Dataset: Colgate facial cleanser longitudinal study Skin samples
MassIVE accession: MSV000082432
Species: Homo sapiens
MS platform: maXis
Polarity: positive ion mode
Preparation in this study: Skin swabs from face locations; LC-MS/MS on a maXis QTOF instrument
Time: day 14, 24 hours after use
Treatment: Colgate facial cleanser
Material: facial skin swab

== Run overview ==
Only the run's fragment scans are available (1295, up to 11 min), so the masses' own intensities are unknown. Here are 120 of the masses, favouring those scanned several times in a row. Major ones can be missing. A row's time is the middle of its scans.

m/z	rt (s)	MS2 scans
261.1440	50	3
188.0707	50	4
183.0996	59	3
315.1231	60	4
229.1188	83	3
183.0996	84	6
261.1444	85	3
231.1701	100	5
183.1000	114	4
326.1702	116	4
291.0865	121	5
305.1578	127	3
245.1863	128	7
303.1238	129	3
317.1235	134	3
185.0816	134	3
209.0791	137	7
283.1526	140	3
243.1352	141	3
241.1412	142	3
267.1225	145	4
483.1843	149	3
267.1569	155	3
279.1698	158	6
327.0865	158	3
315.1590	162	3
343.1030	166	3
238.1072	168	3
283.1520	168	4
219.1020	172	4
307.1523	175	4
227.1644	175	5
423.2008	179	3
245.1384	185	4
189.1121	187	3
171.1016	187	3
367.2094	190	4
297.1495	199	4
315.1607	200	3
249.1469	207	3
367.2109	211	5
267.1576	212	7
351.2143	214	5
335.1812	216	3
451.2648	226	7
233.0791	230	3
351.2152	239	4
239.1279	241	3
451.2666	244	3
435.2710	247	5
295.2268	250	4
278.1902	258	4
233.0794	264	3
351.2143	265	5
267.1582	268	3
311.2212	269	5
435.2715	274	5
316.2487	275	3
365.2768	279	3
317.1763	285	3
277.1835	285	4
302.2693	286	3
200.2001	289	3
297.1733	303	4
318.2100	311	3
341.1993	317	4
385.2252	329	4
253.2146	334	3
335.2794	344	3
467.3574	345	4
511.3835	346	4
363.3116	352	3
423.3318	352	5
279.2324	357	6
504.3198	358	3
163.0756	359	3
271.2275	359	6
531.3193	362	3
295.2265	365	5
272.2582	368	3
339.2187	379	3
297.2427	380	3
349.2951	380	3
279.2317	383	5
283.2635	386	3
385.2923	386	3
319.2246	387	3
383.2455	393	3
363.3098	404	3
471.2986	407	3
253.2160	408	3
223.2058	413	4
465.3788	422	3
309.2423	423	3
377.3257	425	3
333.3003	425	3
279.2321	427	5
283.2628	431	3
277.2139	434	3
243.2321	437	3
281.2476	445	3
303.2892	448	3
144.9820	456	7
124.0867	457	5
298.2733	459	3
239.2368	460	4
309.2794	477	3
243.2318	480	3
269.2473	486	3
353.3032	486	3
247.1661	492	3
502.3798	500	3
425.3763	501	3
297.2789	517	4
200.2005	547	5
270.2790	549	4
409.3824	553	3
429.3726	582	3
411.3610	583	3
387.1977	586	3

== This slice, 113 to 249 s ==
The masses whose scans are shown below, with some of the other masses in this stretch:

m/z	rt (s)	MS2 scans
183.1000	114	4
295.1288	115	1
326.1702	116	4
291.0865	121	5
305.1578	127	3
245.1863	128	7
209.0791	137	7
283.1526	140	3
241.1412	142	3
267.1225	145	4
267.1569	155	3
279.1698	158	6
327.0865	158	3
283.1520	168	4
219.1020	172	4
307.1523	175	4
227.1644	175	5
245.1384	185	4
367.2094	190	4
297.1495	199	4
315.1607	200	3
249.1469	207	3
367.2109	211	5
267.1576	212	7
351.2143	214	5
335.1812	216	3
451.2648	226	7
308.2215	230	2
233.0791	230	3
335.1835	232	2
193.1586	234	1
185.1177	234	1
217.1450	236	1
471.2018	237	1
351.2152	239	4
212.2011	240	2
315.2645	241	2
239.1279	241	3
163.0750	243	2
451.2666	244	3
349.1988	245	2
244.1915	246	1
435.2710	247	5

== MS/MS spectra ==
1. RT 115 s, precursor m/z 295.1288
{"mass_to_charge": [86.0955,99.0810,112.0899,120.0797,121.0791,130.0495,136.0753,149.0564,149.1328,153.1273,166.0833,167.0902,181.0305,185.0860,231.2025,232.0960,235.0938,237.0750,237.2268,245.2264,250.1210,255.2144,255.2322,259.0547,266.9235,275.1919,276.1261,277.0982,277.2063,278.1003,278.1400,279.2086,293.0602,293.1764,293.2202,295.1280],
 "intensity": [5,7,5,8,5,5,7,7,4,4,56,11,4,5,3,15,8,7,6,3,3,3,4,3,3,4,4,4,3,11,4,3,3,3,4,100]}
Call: Ion formula C14H19N2O5+; adduct and structure open. (p = 1.00).
Peak formulas, by exact mass:
295.1280 = precursor
278.1003 = C14H16NO5+
237.0750 = C12H13O5+
232.0960 = C13H14NO3+
167.0902 = C6H15O5+
153.1273 = C10H17O+
149.1328 = C11H17+
149.0564 = C4H9N2O4+
136.0753 = C8H10NO+
130.0495 = C5H8NO3+
120.0797 = C8H10N+
99.0810 = C6H11O+
86.0955 = C5H12N+

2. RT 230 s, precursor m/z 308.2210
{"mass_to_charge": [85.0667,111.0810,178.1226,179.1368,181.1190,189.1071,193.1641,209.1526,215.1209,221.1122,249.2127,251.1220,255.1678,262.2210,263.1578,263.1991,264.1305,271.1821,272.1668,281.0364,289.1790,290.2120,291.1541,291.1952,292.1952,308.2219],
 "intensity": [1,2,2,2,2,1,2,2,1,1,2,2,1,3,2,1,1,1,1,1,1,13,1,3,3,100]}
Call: C18H30NO3+; most likely C18H29NO3 as [M+H]+. No structure assigned. (p = 0.94).
Peak formulas, by exact mass:
308.2219 = precursor
291.1952 = C18H27O3+
290.2120 = C18H28NO2+
263.1991 = C17H27O2+
209.1526 = C13H21O2+
178.1226 = C11H16NO+
111.0810 = C7H11O+
Possible structures for C18H29NO3 [M+H]+ (probability):
O=C(O)CC1(CN2CC3(CCCCC3)CC2=O)CCCCC1 (20%)
something else (80%)

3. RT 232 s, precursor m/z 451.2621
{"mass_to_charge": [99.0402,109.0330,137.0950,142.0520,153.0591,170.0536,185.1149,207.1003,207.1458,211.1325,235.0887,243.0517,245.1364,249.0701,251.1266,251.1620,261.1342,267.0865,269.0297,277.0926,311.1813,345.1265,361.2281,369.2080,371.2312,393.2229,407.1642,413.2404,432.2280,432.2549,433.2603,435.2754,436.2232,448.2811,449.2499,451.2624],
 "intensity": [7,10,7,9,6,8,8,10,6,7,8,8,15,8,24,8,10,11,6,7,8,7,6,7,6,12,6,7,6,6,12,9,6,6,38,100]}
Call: Ranked ion formulas (unconfirmed): C24H39N2O4S+, score 0.08. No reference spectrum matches.

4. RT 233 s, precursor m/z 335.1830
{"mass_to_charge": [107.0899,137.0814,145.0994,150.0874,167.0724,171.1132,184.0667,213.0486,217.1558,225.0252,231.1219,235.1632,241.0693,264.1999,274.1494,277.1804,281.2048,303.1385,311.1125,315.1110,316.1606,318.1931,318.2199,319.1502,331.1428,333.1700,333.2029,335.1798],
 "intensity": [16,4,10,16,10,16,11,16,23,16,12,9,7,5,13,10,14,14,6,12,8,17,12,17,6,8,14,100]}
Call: Ion formula probably C17H28NaO5+. A better scan would help confirm this.

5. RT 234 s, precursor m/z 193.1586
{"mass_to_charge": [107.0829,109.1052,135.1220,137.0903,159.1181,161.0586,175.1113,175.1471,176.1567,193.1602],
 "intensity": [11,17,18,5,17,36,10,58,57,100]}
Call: C13H21O+; most likely C13H20O as [M+H]+. No structure assigned. A better scan would help confirm this. (p = 0.89).
Peak formulas, by exact mass:
193.1602 = precursor
175.1471 = C13H19+
159.1181 = C12H15+
Possible structures for C13H20O [M+H]+ (probability):
beta-ionone, CC(=O)C=CC1=C(C)CCCC1(C)C (31%)
Ionone, CC(=O)C=CC1C(C)=CCCC1(C)C (12%)
Cycloionone, CC1=CC=C2C(C)(C)CCCC2(C)O1 (5%)
4-(2,3,3-trimethylcyclohexen-1-yl)but-3-en-2-one, CC(=O)C=CC1=C(C)C(C)(C)CCC1 (4%)
something else (48%)

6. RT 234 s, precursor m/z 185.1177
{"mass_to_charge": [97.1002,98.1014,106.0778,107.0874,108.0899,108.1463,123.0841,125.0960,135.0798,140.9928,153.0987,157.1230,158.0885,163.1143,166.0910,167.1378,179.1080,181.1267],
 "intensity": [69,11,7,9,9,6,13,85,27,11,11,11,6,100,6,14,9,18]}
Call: C10H17O3+; most likely C10H16O3 as [M+H]+. No structure assigned. A better scan would help confirm this. (p = 0.81).
Peak formulas, by exact mass:
157.1230 = C9H17O2+
135.0798 = C9H11O+
125.0960 = C8H13O+
97.1002 = C7H13+
Possible structures (probability):
COC(=O)CCCCCCCC(=O)O as [M+H-H2O]+ (13%)
methyl 3,6-dimethyl-2-oxocyclohexane-1-carboxylate, COC(=O)C1C(=O)C(C)CCC1C as [M+H]+ (5%)
methyl 2,6-dimethyl-4-oxocyclohexane-1-carboxylate, COC(=O)C1C(C)CC(=O)CC1C as [M+H]+ (4%)
methyl 2,2-dimethyl-4-oxocyclohexane-1-carboxylate, COC(=O)C1CCC(=O)CC1(C)C as [M+H]+ (3%)
something else (75%)

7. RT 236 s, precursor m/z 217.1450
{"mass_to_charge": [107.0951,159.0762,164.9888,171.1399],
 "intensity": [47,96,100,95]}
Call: Ion formula probably C11H21O4+. A better scan would help confirm this.

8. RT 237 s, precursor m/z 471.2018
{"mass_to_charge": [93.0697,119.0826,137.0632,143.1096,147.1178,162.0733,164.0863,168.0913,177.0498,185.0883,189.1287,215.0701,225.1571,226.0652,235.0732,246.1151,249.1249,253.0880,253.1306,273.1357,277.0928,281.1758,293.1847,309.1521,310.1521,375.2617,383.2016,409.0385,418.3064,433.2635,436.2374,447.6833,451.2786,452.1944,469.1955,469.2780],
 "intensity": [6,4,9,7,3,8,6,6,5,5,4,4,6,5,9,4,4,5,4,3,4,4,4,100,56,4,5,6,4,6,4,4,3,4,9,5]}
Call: Ion formula C26H31O8+; adduct and structure open. A better scan would help confirm this.

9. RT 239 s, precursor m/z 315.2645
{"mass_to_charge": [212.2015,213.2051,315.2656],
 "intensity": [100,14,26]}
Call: Tentatively 2-[3-(decanoylamino)propyl-dimethylazaniumyl]acetate, CCCCCCCCCC(=O)NCCC[N+](C)(C)CC(=O)[O-] (C17H34N2O3, [M+H]+). (p = 0.54).
Peak formulas, by exact mass:
315.2656 = precursor
212.2015 = C13H26NO+
Possible structures for C17H34N2O3 [M+H]+ (probability):
2-[3-(decanoylamino)propyl-dimethylazaniumyl]acetate, CCCCCCCCCC(=O)NCCC[N+](C)(C)CC(=O)[O-] (54%)
something else (46%)

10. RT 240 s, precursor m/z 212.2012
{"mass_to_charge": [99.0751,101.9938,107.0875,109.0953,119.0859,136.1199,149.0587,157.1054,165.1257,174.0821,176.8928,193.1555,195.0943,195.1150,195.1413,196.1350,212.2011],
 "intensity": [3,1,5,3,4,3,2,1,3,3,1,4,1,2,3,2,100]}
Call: Ion formula probably C13H26NO+. A better scan would help confirm this.

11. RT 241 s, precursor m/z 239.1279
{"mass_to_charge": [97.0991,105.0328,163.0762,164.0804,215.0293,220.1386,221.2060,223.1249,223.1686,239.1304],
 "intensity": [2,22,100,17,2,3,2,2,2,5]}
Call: C13H19O4+; most likely C13H18O4 as [M+H]+. No structure assigned. A better scan would help confirm this. (p = 0.92).
Peak formulas, by exact mass:
239.1304 = precursor
163.0762 = C10H11O2+
105.0328 = C7H5O+
Possible structures for C13H18O4 [M+H]+ (probability):
1-(2-hydroxypropoxy)propan-2-yl benzoate, CC(O)COCC(C)OC(=O)c1ccccc1 (17%)
1-(1-hydroxypropan-2-yloxy)propan-2-yl benzoate, CC(CO)OCC(C)OC(=O)c1ccccc1 (8%)
2-(2-hydroxypropoxy)propyl benzoate, CC(O)COC(C)COC(=O)c1ccccc1 (8%)
3-(3-hydroxypropoxy)propyl benzoate, O=C(OCCCOCCCO)c1ccccc1 (5%)
2-(1-hydroxypropan-2-yloxy)propyl benzoate, CC(CO)OC(C)COC(=O)c1ccccc1 (4%)
something else (58%)

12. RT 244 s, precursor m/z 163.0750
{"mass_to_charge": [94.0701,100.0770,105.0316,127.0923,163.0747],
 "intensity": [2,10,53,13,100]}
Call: Ion formula probably C10H11O2+.

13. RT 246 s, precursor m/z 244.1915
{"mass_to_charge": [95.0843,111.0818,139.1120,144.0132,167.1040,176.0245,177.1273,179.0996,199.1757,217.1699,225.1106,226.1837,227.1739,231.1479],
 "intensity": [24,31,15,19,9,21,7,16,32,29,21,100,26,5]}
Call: Ion formula C13H26NO3+; adduct and structure open. A better scan would help confirm this.

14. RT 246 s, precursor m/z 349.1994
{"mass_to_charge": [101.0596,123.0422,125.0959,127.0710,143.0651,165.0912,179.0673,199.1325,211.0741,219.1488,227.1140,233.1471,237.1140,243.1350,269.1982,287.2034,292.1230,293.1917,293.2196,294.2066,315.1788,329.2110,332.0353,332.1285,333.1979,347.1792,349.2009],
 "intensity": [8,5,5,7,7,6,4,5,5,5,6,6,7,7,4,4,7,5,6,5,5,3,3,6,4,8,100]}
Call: Ion formula probably C20H29O5+. A better scan would help confirm this.

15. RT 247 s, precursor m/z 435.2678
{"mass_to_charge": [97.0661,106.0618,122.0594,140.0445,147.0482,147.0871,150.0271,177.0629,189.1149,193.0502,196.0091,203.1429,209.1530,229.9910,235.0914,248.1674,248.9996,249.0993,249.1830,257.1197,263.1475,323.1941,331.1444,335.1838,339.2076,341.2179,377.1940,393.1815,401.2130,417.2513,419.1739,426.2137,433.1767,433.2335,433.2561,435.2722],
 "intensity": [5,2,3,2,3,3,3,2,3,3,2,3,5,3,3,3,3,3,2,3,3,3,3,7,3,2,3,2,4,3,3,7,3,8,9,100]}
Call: Low-mass fragments fit 140.0445 C5H6N3O2+. No confident formula. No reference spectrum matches.

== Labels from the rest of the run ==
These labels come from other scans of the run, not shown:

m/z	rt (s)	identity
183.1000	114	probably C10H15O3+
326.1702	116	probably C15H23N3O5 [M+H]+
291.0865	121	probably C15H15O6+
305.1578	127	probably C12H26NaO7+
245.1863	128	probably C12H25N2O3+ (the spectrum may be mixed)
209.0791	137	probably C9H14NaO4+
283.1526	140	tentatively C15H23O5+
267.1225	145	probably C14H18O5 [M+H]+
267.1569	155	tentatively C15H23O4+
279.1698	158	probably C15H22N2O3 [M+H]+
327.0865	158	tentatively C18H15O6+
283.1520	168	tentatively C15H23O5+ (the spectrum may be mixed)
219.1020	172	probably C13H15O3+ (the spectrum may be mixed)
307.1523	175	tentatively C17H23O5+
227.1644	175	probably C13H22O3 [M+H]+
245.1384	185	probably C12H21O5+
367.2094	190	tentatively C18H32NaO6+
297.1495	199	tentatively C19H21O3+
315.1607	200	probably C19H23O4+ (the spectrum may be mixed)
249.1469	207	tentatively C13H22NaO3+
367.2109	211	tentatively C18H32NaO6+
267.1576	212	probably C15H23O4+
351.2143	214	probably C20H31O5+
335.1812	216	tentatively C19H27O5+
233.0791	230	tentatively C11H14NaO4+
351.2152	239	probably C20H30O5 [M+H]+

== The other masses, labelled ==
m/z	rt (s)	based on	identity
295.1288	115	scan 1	C14H19N2O5+
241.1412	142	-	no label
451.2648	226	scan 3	no label
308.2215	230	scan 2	probably C18H29NO3 [M+H]+
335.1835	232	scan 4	tentatively C17H28NaO5+
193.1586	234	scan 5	probably C13H20O [M+H]+
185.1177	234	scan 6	probably C10H16O3 [M+H]+
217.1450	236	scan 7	tentatively C11H21O4+
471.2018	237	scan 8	probably C26H31O8+
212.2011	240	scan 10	tentatively C13H26NO+
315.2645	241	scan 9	tentatively 2-[3-(decanoylamino)propyl-dimethylazaniumyl]acetate, C17H34N2O3 [M+H]+, usually a lab contaminant
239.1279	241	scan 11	probably C13H18O4 [M+H]+
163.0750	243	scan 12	tentatively C10H11O2+
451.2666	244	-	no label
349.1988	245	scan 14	tentatively C20H29O5+
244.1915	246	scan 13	probably C13H26NO3+
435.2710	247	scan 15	no label